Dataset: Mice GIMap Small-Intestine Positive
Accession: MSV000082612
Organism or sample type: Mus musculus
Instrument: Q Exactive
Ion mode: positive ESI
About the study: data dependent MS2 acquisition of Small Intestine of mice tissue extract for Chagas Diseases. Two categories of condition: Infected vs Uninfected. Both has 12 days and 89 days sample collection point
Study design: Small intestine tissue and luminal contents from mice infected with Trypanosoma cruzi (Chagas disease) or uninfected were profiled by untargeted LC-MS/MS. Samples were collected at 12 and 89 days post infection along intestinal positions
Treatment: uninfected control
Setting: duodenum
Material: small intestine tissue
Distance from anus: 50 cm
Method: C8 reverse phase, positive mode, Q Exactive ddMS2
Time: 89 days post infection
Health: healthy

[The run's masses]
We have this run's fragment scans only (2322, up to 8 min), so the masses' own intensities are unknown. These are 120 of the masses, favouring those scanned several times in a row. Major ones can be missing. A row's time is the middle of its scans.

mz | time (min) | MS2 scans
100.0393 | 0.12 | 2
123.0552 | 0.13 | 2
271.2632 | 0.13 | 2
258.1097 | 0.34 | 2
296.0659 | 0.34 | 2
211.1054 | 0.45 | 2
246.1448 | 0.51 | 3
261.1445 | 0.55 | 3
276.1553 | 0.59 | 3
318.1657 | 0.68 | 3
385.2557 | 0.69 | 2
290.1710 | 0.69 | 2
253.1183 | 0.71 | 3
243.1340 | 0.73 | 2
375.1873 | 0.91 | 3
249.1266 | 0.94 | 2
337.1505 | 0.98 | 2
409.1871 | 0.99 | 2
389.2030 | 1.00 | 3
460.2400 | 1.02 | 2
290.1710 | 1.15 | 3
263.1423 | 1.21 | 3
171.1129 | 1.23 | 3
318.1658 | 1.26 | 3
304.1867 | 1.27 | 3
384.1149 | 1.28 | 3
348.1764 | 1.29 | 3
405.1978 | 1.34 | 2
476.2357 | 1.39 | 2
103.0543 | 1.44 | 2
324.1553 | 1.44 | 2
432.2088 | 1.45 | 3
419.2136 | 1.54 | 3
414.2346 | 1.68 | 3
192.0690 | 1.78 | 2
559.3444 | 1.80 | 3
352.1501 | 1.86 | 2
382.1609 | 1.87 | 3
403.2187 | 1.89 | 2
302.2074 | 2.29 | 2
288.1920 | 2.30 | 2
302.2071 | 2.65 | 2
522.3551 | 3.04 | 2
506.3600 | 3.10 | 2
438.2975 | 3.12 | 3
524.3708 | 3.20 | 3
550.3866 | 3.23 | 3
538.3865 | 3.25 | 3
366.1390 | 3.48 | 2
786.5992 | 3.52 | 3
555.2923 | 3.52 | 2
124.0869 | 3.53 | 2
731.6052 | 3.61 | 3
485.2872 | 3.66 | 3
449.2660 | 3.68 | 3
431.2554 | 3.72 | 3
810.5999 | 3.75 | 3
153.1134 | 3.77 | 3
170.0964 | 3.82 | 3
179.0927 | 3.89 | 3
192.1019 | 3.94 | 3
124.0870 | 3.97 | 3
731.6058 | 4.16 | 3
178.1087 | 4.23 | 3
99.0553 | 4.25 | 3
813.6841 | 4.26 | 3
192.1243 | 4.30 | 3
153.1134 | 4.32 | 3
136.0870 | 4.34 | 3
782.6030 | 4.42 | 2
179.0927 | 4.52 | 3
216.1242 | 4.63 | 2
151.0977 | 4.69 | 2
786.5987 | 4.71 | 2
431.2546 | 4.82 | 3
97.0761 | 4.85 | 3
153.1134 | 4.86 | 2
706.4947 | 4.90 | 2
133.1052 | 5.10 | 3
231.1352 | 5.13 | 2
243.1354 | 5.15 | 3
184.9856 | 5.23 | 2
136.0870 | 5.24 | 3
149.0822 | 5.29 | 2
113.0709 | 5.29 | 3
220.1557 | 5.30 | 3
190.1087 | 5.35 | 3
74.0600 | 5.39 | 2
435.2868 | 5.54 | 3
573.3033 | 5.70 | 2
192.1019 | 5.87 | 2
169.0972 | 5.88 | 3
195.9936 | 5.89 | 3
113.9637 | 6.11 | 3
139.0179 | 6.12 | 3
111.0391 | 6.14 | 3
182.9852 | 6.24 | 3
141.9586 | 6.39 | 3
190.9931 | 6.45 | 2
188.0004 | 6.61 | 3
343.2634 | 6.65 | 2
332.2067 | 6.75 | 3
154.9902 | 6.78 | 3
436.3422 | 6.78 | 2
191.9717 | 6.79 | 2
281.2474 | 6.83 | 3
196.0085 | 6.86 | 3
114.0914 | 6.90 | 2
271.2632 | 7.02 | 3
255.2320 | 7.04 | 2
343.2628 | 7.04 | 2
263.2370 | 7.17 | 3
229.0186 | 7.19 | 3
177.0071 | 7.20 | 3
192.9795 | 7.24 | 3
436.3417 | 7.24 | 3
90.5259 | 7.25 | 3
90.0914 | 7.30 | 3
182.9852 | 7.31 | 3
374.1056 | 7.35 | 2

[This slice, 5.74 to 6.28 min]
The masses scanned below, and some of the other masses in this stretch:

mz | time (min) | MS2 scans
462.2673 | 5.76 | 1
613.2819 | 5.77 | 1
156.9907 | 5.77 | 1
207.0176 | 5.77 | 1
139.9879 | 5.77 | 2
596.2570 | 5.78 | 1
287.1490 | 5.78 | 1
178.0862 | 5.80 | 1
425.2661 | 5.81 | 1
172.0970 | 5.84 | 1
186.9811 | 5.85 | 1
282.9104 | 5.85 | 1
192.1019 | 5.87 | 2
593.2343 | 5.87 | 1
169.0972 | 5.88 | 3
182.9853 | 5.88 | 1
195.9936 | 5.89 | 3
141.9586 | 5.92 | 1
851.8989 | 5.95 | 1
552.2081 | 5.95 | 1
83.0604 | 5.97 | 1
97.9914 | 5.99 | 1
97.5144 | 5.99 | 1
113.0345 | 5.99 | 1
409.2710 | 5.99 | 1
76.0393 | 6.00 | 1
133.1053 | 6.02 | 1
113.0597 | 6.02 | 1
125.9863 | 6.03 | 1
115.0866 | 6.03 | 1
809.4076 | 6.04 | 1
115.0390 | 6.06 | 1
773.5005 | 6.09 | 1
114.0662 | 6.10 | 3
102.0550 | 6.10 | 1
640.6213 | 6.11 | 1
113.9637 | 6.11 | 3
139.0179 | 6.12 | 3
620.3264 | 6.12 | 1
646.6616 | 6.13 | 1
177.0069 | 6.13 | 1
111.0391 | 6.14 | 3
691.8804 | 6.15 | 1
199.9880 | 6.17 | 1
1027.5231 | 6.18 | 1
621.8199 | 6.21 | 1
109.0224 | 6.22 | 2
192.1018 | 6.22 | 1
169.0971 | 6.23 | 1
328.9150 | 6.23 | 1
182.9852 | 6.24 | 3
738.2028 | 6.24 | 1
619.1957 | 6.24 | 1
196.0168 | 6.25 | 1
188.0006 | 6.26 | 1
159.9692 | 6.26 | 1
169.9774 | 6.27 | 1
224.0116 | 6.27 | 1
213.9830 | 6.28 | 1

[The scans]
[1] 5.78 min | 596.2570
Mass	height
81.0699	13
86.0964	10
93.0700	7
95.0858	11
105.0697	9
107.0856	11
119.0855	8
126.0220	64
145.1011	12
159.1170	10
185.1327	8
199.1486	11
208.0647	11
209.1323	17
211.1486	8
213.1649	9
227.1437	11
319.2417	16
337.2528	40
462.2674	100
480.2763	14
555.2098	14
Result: Ion formula probably C26H46NO10S2+. Class: Steroids and steroid derivatives.
Peak formulas, by exact mass: 337.2528 = C24H33O+; 319.2417 = C24H31+; 227.1437 = C16H19O+; 211.1486 = C16H19+; 209.1323 = C16H17+; 208.0647 = C7H14NO4S+; 199.1486 = C15H19+; 185.1327 = C14H17+; 159.1170 = C12H15+; 145.1011 = C11H13+; 126.0220 = C2H8NO3S+; 119.0855 = C9H11+; 107.0856 = C8H11+; 105.0697 = C8H9+; 95.0858 = C7H11+; 93.0700 = C7H9+; 86.0964 = C5H12N+; 81.0699 = C6H9+

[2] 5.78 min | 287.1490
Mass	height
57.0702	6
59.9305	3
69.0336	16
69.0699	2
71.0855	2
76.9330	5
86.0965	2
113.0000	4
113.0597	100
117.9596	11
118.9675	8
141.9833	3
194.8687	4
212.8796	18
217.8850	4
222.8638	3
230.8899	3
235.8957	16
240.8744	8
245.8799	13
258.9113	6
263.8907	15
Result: [M+H]+ of C14H22O6; best candidate, uncertain: C=C(C)C(=O)OCCOCCOCCOC(=O)C(=C)C.
Peak formulas, by exact mass: 113.0597 = C6H9O2+; 69.0336 = C4H5O+; 57.0702 = C4H9+
Possible structures for C14H22O6 [M+H]+ (probability): C=C(C)C(=O)OCCOCCOCCOC(=O)C(=C)C 62%; none of these 38%

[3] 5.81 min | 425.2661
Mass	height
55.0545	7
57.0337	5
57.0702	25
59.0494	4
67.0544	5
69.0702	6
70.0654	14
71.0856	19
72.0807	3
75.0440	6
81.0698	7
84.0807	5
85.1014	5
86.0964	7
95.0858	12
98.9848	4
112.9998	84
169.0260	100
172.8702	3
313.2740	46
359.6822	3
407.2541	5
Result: By mass alone: 95.0858 C7H11+, 86.0964 C5H12N+, 85.1014 C6H13+, 84.0807 C5H10N+, 81.0698 C6H9+, 75.0440 C3H7O2+, 71.0856 C5H11+, 70.0654 C4H8N+, 69.0702 C5H9+, 67.0544 C5H7+, 57.0702 C4H9+, 57.0337 C3H5O+, 55.0545 C4H7+.

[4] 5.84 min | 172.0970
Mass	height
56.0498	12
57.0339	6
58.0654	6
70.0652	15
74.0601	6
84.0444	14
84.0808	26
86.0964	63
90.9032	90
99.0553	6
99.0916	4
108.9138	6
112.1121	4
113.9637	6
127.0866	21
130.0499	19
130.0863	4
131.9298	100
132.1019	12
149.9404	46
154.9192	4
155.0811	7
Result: Ion formula probably C8H14NO3+. Much of the strong signal is not assigned to this ion.

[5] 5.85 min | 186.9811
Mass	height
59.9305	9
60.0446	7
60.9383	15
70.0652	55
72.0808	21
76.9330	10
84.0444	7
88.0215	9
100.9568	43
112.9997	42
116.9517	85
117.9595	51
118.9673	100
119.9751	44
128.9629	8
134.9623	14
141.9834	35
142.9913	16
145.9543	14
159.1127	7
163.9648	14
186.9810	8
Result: Likely inorganic or metal-containing ion.

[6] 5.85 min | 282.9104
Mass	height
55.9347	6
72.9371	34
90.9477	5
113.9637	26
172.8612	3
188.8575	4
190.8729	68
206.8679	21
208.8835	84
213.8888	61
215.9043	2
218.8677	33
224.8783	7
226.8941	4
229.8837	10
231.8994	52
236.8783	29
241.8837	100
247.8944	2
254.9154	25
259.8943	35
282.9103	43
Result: Likely inorganic or metal-containing ion.

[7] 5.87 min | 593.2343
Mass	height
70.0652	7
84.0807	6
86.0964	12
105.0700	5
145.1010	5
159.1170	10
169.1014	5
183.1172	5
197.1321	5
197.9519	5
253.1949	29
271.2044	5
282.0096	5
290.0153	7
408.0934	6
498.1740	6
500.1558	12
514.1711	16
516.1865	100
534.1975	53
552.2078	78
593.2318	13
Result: Tentative formulas, best first: C28H37N2O12+, score 0.75. Top candidate: [M+H]+ of C28H36N2O12. Assuming C28H37N2O12+: fragments: 552.2078 C26H34NO12+, 534.1975 C26H32NO11+, 516.1865 C26H30NO10+, 514.1711 C26H28NO10+, 500.1558 C25H26NO10+, 408.0934 C18H18NO10+, 290.0153 C9H8NO10+, 282.0096 C7H8NO11+, 253.1949 C19H25+, 197.1321 C15H17+, 183.1172 C14H15+, 169.1014 C13H13+, 159.1170 C12H15+, 145.1010 C11H13+, 105.0700 C8H9+, 86.0964 C5H12N+, 84.0807 C5H10N+, 70.0652 C4H8N+.

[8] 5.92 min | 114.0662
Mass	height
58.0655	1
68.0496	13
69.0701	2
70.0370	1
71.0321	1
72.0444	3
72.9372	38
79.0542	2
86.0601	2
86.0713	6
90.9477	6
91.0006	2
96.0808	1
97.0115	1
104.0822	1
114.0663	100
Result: The ion is C4H8N3O+. This scan alone may not settle the call.

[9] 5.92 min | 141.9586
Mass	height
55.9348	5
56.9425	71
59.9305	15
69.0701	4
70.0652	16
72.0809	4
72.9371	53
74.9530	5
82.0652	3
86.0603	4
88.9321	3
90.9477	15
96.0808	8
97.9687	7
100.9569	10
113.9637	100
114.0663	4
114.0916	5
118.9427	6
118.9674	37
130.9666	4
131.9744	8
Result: Likely inorganic or metal-containing ion.

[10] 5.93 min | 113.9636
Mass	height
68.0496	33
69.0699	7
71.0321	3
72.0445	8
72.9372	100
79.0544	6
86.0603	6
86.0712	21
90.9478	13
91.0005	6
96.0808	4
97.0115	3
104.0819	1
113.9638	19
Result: Reads as iron adduct ion (FeC2H4NO+).

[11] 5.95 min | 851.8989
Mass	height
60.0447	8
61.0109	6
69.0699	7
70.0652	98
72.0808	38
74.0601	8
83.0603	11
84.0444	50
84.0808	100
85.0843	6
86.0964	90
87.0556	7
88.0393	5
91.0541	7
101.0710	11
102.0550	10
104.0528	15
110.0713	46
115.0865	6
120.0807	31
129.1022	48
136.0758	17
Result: By mass alone: 136.0758 C8H10NO+, 129.1022 C6H13N2O+, 120.0807 C8H10N+, 115.0865 C5H11N2O+, 110.0713 C5H8N3+, 102.0550 C4H8NO2+, 101.0710 C4H9N2O+, 91.0541 C7H7+, 88.0393 C3H6NO2+, 87.0556 C3H7N2O+, 86.0964 C5H12N+, 84.0808 C5H10N+, 84.0444 C4H6NO+, 83.0603 C4H7N2+, 74.0601 C3H8NO+, 72.0808 C4H10N+, 70.0652 C4H8N+, 69.0699 C5H9+, 60.0447 C2H6NO+.

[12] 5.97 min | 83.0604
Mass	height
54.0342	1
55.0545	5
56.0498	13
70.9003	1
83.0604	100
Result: C4H7N2+; most likely C4H6N2 as [M+H]+. No structure assigned.
Peak formulas, by exact mass: 83.0604 = C4H7N2+ precursor; 56.0498 = C3H6N+ (loss of HCN); 54.0342 = C3H4N+ (loss of CH3N)
Possible structures for C4H6N2 [M+H]+ (probability): Fomepizole, Cc1cn[nH]c1 13%; 4-methylimidazole, Cc1cnc[nH]1 5%; N-methylpyrazole, Cn1cccn1 4%; none of these 78%

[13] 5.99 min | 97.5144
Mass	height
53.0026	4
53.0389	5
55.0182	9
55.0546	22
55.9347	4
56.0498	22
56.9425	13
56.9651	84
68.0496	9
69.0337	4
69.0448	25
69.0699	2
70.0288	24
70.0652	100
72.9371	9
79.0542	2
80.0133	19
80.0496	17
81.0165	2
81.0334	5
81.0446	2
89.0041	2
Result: Unassigned.

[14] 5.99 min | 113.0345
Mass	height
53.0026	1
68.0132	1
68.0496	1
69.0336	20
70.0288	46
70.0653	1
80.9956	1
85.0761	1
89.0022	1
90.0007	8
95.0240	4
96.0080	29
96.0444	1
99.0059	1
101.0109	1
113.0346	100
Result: Tentatively Uracil, O=c1cc[nH]c(=O)[nH]1 or a related isomer (C4H4N2O2, [M+H]+). Class: Diazines.
Peak formulas, by exact mass: 113.0346 = C4H5N2O2+ precursor; 96.0080 = C4H2NO2+ (loss of NH3); 95.0240 = C4H3N2O+ (loss of H2O); 70.0288 = C3H4NO+ (loss of HNCO)
Possible structures for C4H4N2O2 [M+H]+ (probability): Uracil, O=c1cc[nH]c(=O)[nH]1 41%; none of these 59%

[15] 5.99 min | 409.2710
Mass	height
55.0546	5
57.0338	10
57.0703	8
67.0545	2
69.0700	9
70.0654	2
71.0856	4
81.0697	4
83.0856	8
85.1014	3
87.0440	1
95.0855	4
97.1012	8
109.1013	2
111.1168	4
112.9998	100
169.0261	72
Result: C20H42O6P+; most likely C20H41O6P as [M+H]+. No structure assigned.
Peak formulas, by exact mass: 169.0261 = C4H10O5P+; 112.9998 = CH6O4P+; 111.1168 = C8H15+; 97.1012 = C7H13+; 95.0855 = C7H11+; 83.0856 = C6H11+; 71.0856 = C5H11+; 69.0700 = C5H9+; 57.0703 = C4H9+; 57.0338 = C3H5O+; 55.0546 = C4H7+
Possible structures for C20H41O6P [M+H]+ (probability): CCCCCCCCCCCCCCCC1OCC(COP(=O)(O)OC)O1 (in silico) 19%; none of these 81%

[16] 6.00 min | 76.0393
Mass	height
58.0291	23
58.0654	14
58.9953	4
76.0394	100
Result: C2H6NO2+; most likely C2H5NO2 as [M+H]+. No structure assigned. Class: Carboxylic acids and derivatives.
Peak formulas, by exact mass: 76.0394 = C2H6NO2+ precursor; 58.0291 = C2H4NO+ (loss of H2O)
Possible structures for C2H5NO2 [M+H]+ (probability): Glycine, NCC(=O)O 39%; 2-hydroxyacetamide, NC(=O)CO 3%; none of these 58%

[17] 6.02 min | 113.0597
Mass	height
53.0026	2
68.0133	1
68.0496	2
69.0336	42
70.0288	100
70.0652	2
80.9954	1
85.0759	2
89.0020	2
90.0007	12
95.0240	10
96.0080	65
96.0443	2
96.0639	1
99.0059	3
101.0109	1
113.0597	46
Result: The ion is C6H9O2+.

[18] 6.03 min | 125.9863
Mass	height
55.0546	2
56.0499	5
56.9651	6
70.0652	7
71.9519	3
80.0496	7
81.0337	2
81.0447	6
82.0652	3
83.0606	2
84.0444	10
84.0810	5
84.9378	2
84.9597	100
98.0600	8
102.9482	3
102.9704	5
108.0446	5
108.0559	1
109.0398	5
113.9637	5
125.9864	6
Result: Reads as calcium adduct ion (CaC3H4NO2+).

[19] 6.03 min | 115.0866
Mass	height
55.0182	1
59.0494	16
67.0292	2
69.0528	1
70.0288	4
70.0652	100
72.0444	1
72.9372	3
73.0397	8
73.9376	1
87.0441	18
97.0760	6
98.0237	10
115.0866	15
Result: C5H11N2O+; most likely C5H10N2O as [M+H]+. No structure assigned. Class: Carboxylic acids and derivatives.
Peak formulas, by exact mass: 115.0866 = C5H11N2O+ precursor; 97.0760 = C5H9N2+ (loss of H2O); 73.0397 = C2H5N2O+ (loss of C3H6); 70.0652 = C4H8N+ (loss of CH3NO); 59.0494 = C3H7O+ (loss of C2H4N2)
Possible structures (probability): 3-aminopiperidin-2-one, NC1CCCNC1=O as [M+H]+ 16%; prolinamide, NC(=O)C1CCCN1 as [M+H]+ 7%; 3-amino-5-methylpyrrolidin-2-one, CC1CC(N)C(=O)N1 as [M+H]+ 7%; Ornithine, NCCCC(N)C(=O)O as [M+H-H2O]+ 6%; none of these 64%

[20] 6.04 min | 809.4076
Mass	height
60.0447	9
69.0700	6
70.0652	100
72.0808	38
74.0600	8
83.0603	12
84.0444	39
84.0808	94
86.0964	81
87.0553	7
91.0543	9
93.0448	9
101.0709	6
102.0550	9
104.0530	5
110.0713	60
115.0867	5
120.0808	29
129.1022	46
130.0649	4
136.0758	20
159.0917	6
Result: By mass alone: 159.0917 C10H11N2+, 136.0758 C8H10NO+, 129.1022 C6H13N2O+, 120.0808 C8H10N+, 110.0713 C5H8N3+, 102.0550 C4H8NO2+, 101.0709 C4H9N2O+, 93.0448 C5H5N2+, 91.0543 C7H7+, 87.0553 C3H7N2O+, 86.0964 C5H12N+, 84.0808 C5H10N+, 84.0444 C4H6NO+, 83.0603 C4H7N2+, 74.0600 C3H8NO+, 72.0808 C4H10N+, 70.0652 C4H8N+, 69.0700 C5H9+, 60.0447 C2H6NO+.

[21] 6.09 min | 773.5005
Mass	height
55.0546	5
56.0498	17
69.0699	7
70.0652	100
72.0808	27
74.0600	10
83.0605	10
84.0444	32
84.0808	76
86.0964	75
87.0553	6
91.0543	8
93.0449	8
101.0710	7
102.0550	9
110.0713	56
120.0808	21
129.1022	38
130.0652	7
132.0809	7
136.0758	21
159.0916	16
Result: By mass alone: 159.0916 C10H11N2+, 136.0758 C8H10NO+, 132.0809 C9H10N+, 130.0652 C9H8N+, 129.1022 C6H13N2O+, 120.0808 C8H10N+, 110.0713 C5H8N3+, 102.0550 C4H8NO2+, 101.0710 C4H9N2O+, 93.0449 C5H5N2+, 91.0543 C7H7+, 87.0553 C3H7N2O+, 86.0964 C5H12N+, 84.0808 C5H10N+, 84.0444 C4H6NO+, 83.0605 C4H7N2+, 74.0600 C3H8NO+, 72.0808 C4H10N+, 70.0652 C4H8N+, 69.0699 C5H9+, 56.0498 C3H6N+, 55.0546 C4H7+.

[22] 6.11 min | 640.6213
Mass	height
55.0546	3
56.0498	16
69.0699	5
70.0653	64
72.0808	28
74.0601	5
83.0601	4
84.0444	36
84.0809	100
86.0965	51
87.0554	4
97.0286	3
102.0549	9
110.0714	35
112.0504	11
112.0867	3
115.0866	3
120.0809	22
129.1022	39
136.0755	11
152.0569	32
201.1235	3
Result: By mass alone: 136.0755 C8H10NO+, 129.1022 C6H13N2O+, 120.0809 C8H10N+, 112.0504 C4H6N3O+, 110.0714 C5H8N3+, 102.0549 C4H8NO2+, 86.0965 C5H12N+, 84.0809 C5H10N+, 84.0444 C4H6NO+, 72.0808 C4H10N+, 70.0653 C4H8N+, 56.0498 C3H6N+.

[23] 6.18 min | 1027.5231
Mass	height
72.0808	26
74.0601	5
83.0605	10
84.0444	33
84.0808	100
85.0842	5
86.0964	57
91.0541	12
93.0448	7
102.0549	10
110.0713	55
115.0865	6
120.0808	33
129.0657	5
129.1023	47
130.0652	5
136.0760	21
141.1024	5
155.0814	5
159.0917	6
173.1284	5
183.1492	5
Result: By mass alone: 159.0917 C10H11N2+, 136.0760 C8H10NO+, 130.0652 C9H8N+, 129.1023 C6H13N2O+, 120.0808 C8H10N+, 115.0865 C5H11N2O+, 110.0713 C5H8N3+, 102.0549 C4H8NO2+, 93.0448 C5H5N2+, 91.0541 C7H7+, 86.0964 C5H12N+, 84.0808 C5H10N+, 84.0444 C4H6NO+, 83.0605 C4H7N2+, 74.0601 C3H8NO+, 72.0808 C4H10N+.

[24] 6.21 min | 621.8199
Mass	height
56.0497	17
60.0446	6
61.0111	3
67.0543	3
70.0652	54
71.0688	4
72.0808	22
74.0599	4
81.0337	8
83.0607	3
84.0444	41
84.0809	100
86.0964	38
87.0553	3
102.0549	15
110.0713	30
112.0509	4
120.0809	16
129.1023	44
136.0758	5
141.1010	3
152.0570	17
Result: By mass alone: 136.0758 C8H10NO+, 129.1023 C6H13N2O+, 120.0809 C8H10N+, 110.0713 C5H8N3+, 102.0549 C4H8NO2+, 86.0964 C5H12N+, 84.0809 C5H10N+, 84.0444 C4H6NO+, 81.0337 C5H5O+, 72.0808 C4H10N+, 70.0652 C4H8N+, 60.0446 C2H6NO+, 56.0497 C3H6N+.

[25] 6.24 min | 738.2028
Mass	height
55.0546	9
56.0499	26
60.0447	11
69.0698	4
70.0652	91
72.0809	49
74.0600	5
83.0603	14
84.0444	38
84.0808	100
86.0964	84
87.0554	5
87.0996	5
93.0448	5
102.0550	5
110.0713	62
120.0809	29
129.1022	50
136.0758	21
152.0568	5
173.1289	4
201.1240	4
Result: By mass alone: 136.0758 C8H10NO+, 129.1022 C6H13N2O+, 120.0809 C8H10N+, 110.0713 C5H8N3+, 102.0550 C4H8NO2+, 93.0448 C5H5N2+, 87.0554 C3H7N2O+, 86.0964 C5H12N+, 84.0808 C5H10N+, 84.0444 C4H6NO+, 83.0603 C4H7N2+, 72.0809 C4H10N+, 70.0652 C4H8N+, 60.0447 C2H6NO+, 56.0499 C3H6N+, 55.0546 C4H7+.

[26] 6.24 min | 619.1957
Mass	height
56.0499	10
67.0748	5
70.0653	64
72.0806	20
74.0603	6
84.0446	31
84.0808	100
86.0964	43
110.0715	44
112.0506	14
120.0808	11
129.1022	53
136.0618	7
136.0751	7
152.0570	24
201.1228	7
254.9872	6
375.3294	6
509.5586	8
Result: By mass alone: 136.0618 C5H6N5+, 129.1022 C6H13N2O+, 120.0808 C8H10N+, 112.0506 C4H6N3O+, 110.0715 C5H8N3+, 86.0964 C5H12N+, 84.0808 C5H10N+, 84.0446 C4H6NO+, 74.0603 C3H8NO+, 72.0806 C4H10N+, 70.0653 C4H8N+, 56.0499 C3H6N+.

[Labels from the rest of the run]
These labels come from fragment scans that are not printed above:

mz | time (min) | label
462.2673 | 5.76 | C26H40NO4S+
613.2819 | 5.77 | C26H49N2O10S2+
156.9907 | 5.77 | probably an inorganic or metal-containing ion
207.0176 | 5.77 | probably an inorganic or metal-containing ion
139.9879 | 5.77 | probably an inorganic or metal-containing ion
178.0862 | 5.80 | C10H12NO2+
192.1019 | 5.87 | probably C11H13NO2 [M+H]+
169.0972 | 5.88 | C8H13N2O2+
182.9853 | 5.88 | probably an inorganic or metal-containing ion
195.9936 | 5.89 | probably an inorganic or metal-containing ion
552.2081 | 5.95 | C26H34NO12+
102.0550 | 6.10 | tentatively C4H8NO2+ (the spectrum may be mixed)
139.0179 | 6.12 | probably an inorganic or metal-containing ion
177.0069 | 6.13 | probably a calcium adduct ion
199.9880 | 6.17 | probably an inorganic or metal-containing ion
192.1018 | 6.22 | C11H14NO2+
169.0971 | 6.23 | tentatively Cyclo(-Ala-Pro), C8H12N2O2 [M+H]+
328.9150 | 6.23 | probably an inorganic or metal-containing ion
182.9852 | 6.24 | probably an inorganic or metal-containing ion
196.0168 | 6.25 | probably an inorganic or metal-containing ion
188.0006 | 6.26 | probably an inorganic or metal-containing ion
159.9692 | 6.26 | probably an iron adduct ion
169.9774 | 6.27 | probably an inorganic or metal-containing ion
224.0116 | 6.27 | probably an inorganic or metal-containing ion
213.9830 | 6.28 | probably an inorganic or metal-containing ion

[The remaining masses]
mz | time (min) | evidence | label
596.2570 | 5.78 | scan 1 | tentatively C26H46NO10S2+
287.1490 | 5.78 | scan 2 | tentatively C=C(C)C(=O)OCCOCCOCCOC(=O)C(=C)C, C14H22O6 [M+H]+, usually a lab contaminant
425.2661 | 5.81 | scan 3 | unlabelled
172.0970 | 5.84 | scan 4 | tentatively C8H14NO3+ (the spectrum may be mixed)
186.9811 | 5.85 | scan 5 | probably an inorganic or metal-containing ion
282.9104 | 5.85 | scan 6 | probably an inorganic or metal-containing ion
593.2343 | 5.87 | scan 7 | unlabelled
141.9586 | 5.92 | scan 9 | probably an inorganic or metal-containing ion
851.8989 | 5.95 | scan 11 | unlabelled
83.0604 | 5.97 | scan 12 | probably C4H6N2 [M+H]+
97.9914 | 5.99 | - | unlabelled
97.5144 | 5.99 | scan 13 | unlabelled
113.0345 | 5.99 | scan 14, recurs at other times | tentatively Uracil or an isomer, C4H4N2O2 [M+H]+ (perhaps background, or a peak's tail)
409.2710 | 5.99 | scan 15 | probably C20H41O6P [M+H]+
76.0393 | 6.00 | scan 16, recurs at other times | probably C2H5NO2 [M+H]+ (perhaps background, or a peak's tail)
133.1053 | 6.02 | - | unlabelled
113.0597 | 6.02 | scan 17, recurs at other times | probably C6H9O2+ (perhaps background, or a peak's tail)
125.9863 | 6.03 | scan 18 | probably a calcium adduct ion
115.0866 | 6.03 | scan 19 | probably C5H10N2O [M+H]+
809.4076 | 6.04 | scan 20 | unlabelled
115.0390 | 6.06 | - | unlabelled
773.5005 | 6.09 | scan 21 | unlabelled
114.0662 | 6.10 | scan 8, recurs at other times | probably C4H8N3O+ (perhaps background, or a peak's tail)
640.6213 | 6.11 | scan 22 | unlabelled
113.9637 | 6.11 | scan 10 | probably an iron adduct ion
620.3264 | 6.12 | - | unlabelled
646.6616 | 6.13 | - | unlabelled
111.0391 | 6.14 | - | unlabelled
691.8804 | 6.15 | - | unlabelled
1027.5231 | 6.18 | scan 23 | unlabelled
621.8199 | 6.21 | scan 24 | unlabelled
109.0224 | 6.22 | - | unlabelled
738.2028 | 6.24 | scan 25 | unlabelled
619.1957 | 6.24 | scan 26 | unlabelled